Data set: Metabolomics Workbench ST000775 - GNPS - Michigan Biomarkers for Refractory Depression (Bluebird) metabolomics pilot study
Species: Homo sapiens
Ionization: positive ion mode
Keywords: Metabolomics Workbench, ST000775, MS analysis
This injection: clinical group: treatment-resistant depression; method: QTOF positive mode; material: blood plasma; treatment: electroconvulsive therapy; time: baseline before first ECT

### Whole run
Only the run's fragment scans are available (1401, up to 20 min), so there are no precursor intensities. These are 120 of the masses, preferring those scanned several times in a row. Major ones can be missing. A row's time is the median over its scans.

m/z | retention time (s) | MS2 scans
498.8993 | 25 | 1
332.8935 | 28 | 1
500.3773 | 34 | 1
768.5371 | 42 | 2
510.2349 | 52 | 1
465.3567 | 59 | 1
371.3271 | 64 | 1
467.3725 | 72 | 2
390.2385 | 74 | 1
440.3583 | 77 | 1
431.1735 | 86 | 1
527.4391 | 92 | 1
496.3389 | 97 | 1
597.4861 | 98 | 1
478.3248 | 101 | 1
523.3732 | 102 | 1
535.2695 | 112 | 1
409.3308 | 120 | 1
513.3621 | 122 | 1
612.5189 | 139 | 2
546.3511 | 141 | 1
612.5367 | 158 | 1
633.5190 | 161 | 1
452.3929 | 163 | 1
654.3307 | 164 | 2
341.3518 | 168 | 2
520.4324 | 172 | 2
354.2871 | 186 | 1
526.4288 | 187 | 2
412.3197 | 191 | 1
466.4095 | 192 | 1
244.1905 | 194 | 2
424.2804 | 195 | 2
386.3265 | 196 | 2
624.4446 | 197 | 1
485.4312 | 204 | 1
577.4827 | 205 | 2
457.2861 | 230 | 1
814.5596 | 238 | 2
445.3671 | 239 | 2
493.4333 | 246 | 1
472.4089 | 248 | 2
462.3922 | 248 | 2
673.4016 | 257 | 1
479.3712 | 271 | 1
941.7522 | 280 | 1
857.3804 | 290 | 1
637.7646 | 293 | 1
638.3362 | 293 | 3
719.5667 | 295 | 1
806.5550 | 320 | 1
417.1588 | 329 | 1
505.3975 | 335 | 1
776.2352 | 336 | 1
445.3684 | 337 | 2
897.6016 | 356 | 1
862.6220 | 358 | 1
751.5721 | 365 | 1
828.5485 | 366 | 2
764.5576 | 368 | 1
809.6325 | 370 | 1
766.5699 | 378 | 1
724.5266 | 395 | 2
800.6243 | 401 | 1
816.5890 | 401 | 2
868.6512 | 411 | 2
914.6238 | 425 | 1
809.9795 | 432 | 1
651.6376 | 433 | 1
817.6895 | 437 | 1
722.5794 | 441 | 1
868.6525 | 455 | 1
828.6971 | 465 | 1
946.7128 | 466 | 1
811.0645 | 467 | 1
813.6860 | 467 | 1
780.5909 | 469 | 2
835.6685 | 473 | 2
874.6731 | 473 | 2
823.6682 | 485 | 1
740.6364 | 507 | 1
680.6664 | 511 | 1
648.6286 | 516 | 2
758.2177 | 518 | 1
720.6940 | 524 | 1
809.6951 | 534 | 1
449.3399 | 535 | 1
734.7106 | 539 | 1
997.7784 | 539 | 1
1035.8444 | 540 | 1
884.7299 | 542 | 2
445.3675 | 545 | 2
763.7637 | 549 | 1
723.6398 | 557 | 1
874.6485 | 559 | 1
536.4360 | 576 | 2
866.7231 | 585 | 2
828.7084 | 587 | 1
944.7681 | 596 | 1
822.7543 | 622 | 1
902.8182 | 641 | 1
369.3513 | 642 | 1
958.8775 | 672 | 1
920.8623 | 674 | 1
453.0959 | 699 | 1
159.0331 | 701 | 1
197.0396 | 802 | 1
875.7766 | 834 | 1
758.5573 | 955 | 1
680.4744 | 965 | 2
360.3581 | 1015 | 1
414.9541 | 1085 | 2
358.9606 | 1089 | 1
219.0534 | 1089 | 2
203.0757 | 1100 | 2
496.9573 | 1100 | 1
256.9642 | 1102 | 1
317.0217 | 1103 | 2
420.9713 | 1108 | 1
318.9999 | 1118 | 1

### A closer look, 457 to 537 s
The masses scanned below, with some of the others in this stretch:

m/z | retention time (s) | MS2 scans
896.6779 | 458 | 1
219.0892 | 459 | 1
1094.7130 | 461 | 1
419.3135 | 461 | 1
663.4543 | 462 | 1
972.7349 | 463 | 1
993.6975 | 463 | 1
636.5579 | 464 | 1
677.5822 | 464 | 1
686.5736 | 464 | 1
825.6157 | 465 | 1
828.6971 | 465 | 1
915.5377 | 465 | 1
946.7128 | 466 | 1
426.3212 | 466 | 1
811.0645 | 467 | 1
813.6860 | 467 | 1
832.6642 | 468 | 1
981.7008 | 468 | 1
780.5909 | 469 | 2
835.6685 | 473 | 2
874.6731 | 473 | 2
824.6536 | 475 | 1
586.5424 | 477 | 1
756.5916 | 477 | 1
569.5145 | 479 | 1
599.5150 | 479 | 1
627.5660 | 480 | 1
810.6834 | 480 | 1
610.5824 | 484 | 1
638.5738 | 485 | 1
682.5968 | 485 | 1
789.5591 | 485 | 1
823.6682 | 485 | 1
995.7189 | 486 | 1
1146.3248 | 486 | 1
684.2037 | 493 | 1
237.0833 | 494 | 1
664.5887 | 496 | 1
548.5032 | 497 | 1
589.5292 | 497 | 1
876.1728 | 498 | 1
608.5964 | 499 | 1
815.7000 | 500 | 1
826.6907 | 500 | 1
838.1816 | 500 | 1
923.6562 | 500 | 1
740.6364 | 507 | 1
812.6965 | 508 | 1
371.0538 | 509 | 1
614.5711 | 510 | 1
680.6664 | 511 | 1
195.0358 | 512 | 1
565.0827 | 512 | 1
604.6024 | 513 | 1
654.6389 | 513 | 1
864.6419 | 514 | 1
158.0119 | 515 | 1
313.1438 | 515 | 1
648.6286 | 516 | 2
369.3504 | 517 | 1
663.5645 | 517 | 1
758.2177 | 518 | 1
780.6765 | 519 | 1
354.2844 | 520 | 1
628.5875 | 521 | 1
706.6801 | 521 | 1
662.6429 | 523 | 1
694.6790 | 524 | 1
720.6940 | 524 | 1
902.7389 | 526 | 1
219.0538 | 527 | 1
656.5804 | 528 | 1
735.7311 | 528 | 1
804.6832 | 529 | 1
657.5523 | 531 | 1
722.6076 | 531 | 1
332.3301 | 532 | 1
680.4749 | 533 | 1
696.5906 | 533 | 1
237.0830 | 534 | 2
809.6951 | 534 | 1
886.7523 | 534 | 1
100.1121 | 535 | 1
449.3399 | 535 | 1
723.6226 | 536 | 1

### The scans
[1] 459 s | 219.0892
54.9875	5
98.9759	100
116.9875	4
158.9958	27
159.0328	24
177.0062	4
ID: Reads as metal adduct ion. Confidence 0.71.

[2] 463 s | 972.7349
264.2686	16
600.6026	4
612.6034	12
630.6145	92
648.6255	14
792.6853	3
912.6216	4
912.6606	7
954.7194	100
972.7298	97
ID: A weak lead: Hex2Cer 42:2;O2, C54H101NO13, [M+H]+. Confidence 0.57.
Annotated peaks:
- 264.2686 C18H34N+
- 954.7194 C54H100NO12+
- 972.7298 C54H102NO13+ (precursor)

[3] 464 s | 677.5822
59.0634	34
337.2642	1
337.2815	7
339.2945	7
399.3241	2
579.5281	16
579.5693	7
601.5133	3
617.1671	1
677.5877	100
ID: Composition C41H77N2O5+; not identified further. Another ion of the same compound would help confirm this.

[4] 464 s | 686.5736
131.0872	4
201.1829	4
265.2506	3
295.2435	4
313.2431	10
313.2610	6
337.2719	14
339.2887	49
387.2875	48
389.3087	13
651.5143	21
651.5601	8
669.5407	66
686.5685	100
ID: Composition C43H76NO5+; not identified further. Confidence 0.97. Likely class: Glycerolipids. This scan alone may not settle the call.
Annotated peaks:
- 295.2435 C22H31+
- 339.2887 C21H39O3+
- 387.2875 C25H39O3+
- 389.3087 C25H41O3+
- 651.5601 C43H73NO3+•
- 686.5685 C43H76NO5+ (precursor)

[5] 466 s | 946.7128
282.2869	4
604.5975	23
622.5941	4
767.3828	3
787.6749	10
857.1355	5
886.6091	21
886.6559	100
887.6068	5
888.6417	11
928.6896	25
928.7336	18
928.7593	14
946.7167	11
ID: Composition C52H100NO13+; not identified further. This scan alone may not settle the call.

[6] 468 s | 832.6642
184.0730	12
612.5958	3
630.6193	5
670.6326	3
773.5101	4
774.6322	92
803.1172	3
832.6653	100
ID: Likely the lipid HexCer 42:2;O2 (C48H91NO8, [M+Na]+). Another ion of the same compound would help confirm this. Confidence 0.81.

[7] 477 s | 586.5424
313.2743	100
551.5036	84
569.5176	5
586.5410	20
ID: diacylglycerol; DG 16:0_16:0; C35H68O5; [M+NH4]+. Branching and the place of the chain on the backbone are not determined.
Annotated peaks:
- 313.2743 C19H37O3+
- 551.5036 C35H67O4+
- 569.5176 C35H69O5+
- 586.5410 C35H72NO5+ (precursor)

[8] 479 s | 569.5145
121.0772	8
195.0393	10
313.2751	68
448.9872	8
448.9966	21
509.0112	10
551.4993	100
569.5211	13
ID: Comes out with scan 7, and the two masses fit one molecule, C35H68O5, as [M+NH4]+ there and [M+H]+ here. So this ion is probably C35H69O5+.

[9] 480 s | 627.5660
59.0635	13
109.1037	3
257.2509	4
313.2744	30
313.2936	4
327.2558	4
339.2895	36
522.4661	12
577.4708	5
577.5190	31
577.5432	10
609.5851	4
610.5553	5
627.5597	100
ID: Tentative formulas, best first: C37H75N2O5+, score 0.11.

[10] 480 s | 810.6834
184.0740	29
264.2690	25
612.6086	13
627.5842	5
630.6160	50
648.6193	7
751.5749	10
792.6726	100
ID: A weak lead: HexCer 42:2;O2, C48H91NO8, [M+H]+. Confidence 0.55.
Annotated peaks:
- 264.2690 C18H34N+
- 612.6086 C42H78NO+
- 630.6160 C42H80NO2+
- 792.6726 C48H90NO7+

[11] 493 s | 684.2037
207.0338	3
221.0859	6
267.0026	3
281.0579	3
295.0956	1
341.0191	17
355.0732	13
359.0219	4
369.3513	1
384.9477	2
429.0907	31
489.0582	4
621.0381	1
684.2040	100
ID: Reads as siloxane background ion. Confidence 0.95.

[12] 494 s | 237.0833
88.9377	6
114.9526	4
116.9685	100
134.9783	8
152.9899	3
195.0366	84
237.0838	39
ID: Reads as inorganic or metal-containing ion. Confidence 0.93.

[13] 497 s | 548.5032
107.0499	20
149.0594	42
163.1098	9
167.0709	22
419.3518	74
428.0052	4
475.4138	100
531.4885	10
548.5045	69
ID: [M+NH4]+ of C35H62O3; probably Irganox 1076, CCCCCCCCCCCCCCCCCCOC(=O)CCc1cc(C(C)(C)C)c(O)c(C(C)(C)C)c1 or a near isomer. Confidence 0.77. Likely class: Fatty Acyls.
Annotated peaks:
- 107.0499 C7H7O+
- 149.0594 C9H9O2+
- 167.0709 C9H11O3+
- 419.3518 C27H47O3+
- 475.4138 C31H55O3+
- 548.5045 C35H66NO3+ (precursor)

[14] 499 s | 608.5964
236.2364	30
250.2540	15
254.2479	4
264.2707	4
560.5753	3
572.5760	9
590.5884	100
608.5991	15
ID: A weak lead: Cer 39:1;O2, C39H77NO3, [M+H]+. Confidence 0.62.
Annotated peaks:
- 236.2364 C16H30N+
- 250.2540 C17H32N+
- 264.2707 C18H34N+
- 572.5760 C39H74NO+
- 590.5884 C39H76NO2+
- 608.5991 C39H78NO3+ (precursor)

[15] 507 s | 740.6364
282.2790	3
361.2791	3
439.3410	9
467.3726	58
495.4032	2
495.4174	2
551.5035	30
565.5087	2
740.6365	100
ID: Best ion formula, uncertain: C44H86NO7+.
Annotated peaks:
- 282.2790 C18H36NO+
- 439.3410 C26H47O5+
- 467.3726 C28H51O5+
- 551.5035 C35H67O4+
- 740.6365 C44H86NO7+ (precursor)

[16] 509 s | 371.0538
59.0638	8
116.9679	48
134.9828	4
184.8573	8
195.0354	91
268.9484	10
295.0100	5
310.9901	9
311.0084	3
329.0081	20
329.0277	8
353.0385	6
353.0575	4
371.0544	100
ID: Reads as metal adduct ion. Confidence 0.78.

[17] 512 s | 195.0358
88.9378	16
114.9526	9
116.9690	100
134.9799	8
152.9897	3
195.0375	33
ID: Reads as inorganic or metal-containing ion. Confidence 0.80.

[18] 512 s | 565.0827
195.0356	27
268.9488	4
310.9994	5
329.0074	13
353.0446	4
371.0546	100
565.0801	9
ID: Tentative formulas, best first: C16H27N2O16P2+, score 0.21.

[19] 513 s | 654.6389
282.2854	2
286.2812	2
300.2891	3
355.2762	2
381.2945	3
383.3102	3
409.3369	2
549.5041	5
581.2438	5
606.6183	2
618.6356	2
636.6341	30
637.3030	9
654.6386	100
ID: A weak lead: Cer 41:0;O3, C41H83NO4, [M+H]+. Confidence 0.56.
Annotated peaks:
- 300.2891 C18H38NO2+
- 606.6183 C40H80NO2+
- 636.6341 C41H82NO3+
- 654.6386 C41H84NO4+ (precursor)

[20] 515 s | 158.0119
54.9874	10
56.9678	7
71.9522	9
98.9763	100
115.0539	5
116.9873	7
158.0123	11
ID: Reads as inorganic or metal-containing ion. Confidence 0.80.

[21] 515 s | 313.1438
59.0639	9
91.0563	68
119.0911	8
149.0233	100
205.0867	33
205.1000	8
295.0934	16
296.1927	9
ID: [M+H]+ of C19H20O4; a weak lead is Benzyl butyl phthalate, CCCCOC(=O)c1ccccc1C(=O)OCc1ccccc1 or something close to it. This scan alone may not settle the call. Confidence 0.54.
Annotated peaks:
- 149.0233 C8H5O3+
- 205.0867 C12H13O3+

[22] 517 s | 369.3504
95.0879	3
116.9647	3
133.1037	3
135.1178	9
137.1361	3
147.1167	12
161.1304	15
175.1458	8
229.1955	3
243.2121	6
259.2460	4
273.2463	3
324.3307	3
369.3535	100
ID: Composition C27H45+; not identified further.

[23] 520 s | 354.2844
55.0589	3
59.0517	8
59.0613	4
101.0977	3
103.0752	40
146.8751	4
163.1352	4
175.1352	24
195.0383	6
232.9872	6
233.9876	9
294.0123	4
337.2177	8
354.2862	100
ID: Fragments with one fitting formula: 59.0613 C2H7N2+.

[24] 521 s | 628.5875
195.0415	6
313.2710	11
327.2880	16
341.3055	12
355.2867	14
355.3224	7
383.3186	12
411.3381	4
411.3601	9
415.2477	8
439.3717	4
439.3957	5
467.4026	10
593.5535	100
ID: Losses from the precursor: H2O + NH3 to 593.5535. Tentative formulas, best first: C38H78NO5+, score 0.35. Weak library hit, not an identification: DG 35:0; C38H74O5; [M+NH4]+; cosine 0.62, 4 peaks.

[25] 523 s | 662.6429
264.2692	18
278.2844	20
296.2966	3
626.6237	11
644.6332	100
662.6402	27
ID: A weak lead: Cer 43:2;O2, C43H83NO3, [M+H]+. Confidence 0.59.
Annotated peaks:
- 264.2692 C18H34N+
- 278.2844 C19H36N+
- 626.6237 C43H80NO+
- 644.6332 C43H82NO2+
- 662.6402 C43H84NO3+ (precursor)

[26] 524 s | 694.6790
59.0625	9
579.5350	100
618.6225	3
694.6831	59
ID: Reads as inorganic or metal-containing ion. Confidence 0.80.

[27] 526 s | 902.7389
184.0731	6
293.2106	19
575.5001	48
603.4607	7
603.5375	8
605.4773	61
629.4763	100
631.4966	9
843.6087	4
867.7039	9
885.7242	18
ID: Best ion formula, uncertain: C55H100NO8+.
Annotated peaks:
- 293.2106 C18H29O3+
- 603.4607 C37H63O6+
- 603.5375 C39H71O4+
- 605.4773 C37H65O6+
- 629.4763 C39H65O6+
- 631.4966 C39H67O6+
- 867.7039 C55H95O7+
- 885.7242 C55H97O8+

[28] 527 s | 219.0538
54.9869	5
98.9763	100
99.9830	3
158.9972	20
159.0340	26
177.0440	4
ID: Reads as metal adduct ion. Confidence 0.60.

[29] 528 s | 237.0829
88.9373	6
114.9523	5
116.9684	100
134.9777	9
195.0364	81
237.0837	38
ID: Reads as inorganic or metal-containing ion. Confidence 0.93.

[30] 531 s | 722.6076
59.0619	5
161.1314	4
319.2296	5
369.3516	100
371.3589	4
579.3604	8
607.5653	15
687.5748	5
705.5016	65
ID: Likely the lipid CE 20:4;O2 (C47H76O4, [M+NH4]+). Confidence 0.85.
Annotated peaks:
- 369.3516 C27H45+
- 607.5653 C39H75O4+
- 687.5748 C47H75O3+

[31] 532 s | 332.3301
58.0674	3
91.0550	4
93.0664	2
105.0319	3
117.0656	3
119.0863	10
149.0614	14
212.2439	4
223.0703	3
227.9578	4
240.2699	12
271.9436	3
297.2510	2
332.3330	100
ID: Composition C23H42N+; not identified further.

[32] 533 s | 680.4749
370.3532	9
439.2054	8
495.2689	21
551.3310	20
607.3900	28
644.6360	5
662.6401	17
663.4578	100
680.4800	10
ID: [M+NH4]+ of C42H63O4P; probably Tris(2,4-di-tert-butylphenyl)phosphate, CC(C)(C)c1ccc(OP(=O)(Oc2ccc(C(C)(C)C)cc2C(C)(C)C)Oc2ccc(C(C)(C)C)cc2C(C)(C)C)c(C(C)(C)C)c1 or a near isomer. Confidence 0.76.
Annotated peaks:
- 439.2054 C26H32O4P+
- 495.2689 C30H40O4P+
- 551.3310 C34H48O4P+
- 607.3900 C38H56O4P+
- 663.4578 C42H64O4P+
- 680.4800 C42H67NO4P+ (precursor)
Ranked candidates for C42H63O4P [M+NH4]+:
- Tris(2,4-di-tert-butylphenyl)phosphate, CC(C)(C)c1ccc(OP(=O)(Oc2ccc(C(C)(C)C)cc2C(C)(C)C)Oc2ccc(C(C)(C)C)cc2C(C)(C)C)c(C(C)(C)C)c1 36%
- tris(3,5-ditert-butylphenyl) phosphate, CC(C)(C)c1cc(OP(=O)(Oc2cc(C(C)(C)C)cc(C(C)(C)C)c2)Oc2cc(C(C)(C)C)cc(C(C)(C)C)c2)cc(C(C)(C)C)c1 4%
- something else 60%

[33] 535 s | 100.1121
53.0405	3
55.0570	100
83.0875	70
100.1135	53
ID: Composition C6H14N+; not identified further.

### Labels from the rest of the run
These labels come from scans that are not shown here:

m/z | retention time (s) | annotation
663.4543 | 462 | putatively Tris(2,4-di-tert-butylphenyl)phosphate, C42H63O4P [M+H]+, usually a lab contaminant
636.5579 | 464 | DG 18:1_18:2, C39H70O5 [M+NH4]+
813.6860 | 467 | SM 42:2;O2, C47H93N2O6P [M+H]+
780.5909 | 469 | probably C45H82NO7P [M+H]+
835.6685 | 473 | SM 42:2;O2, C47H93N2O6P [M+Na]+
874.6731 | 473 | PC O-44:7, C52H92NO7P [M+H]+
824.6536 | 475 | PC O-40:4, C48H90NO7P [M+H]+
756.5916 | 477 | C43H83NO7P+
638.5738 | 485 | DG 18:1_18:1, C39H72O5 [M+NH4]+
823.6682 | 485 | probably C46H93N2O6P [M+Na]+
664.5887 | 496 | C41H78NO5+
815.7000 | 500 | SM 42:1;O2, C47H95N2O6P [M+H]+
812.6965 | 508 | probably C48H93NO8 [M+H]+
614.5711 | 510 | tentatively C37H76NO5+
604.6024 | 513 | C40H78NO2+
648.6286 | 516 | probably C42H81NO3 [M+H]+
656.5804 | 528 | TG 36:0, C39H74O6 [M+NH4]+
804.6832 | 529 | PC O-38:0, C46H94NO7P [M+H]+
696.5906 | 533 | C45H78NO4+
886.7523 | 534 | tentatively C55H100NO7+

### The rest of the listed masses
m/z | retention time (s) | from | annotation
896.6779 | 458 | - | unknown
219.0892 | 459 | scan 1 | probably a metal adduct ion
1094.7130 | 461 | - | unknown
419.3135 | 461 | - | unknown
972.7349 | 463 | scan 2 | tentatively Hex2Cer 42:2;O2, C54H101NO13 [M+H]+
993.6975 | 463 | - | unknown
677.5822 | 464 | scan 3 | probably C41H77N2O5+
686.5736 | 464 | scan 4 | probably C43H76NO5+
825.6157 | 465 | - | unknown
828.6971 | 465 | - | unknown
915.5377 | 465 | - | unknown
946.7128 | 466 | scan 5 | probably C52H100NO13+
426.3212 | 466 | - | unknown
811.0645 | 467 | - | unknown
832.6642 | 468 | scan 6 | likely HexCer 42:2;O2, C48H91NO8 [M+Na]+
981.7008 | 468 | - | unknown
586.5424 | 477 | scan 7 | DG 16:0_16:0, C35H68O5 [M+NH4]+
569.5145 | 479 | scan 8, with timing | probably [M+H]+ of the molecule that gives 586.5424 (DG 16:0_16:0)
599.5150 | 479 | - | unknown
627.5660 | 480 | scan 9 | unknown
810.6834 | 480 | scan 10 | tentatively HexCer 42:2;O2, C48H91NO8 [M+H]+
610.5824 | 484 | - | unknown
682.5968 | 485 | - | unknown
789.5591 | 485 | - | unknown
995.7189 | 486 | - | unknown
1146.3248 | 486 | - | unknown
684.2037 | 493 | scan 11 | probably a siloxane background ion
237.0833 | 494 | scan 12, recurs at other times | probably an inorganic or metal-containing ion (perhaps background, or a peak's tail)
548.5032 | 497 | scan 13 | likely Irganox 1076 or an isomer, C35H62O3 [M+NH4]+, usually a lab contaminant
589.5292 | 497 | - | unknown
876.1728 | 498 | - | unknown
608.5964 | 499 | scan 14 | tentatively Cer 39:1;O2, C39H77NO3 [M+H]+
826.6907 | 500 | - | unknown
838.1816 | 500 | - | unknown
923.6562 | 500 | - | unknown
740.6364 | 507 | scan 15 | tentatively C44H86NO7+
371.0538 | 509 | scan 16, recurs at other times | probably a metal adduct ion (perhaps background, or a peak's tail)
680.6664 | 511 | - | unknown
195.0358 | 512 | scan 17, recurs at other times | probably an inorganic or metal-containing ion (perhaps background, or a peak's tail)
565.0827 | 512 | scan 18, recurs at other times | unknown (perhaps background, or a peak's tail)
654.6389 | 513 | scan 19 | tentatively Cer 41:0;O3, C41H83NO4 [M+H]+
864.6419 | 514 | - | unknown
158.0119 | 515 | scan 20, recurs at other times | probably an inorganic or metal-containing ion (perhaps background, or a peak's tail)
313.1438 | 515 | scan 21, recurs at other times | tentatively Benzyl butyl phthalate or an isomer, C19H20O4 [M+H]+, usually a lab contaminant (perhaps background, or a peak's tail)
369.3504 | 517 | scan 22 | probably C27H45+
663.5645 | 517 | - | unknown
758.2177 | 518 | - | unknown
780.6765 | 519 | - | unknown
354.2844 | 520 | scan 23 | unknown
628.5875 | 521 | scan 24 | unknown
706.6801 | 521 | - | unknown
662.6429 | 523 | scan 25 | tentatively Cer 43:2;O2, C43H83NO3 [M+H]+
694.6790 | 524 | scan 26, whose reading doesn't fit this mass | unknown
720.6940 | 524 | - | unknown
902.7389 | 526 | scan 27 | tentatively C55H100NO8+
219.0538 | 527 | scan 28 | probably a metal adduct ion
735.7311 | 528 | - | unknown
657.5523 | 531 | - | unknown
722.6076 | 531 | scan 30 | likely CE 20:4;O2, C47H76O4 [M+NH4]+
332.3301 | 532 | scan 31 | probably C23H42N+
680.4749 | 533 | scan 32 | likely Tris(2,4-di-tert-butylphenyl)phosphate or an isomer, C42H63O4P [M+NH4]+, usually a lab contaminant
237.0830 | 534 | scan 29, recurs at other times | probably an inorganic or metal-containing ion (perhaps background, or a peak's tail)
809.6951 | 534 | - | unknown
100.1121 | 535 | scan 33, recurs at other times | probably C6H14N+ (perhaps background, or a peak's tail)
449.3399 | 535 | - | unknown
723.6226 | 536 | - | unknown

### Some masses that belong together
- At 477 s, 2 masses probably come from one molecule, DG 16:0_16:0 (C35H68O5): 586.5424 [M+NH4]+ and 569.5145 [M+H]+.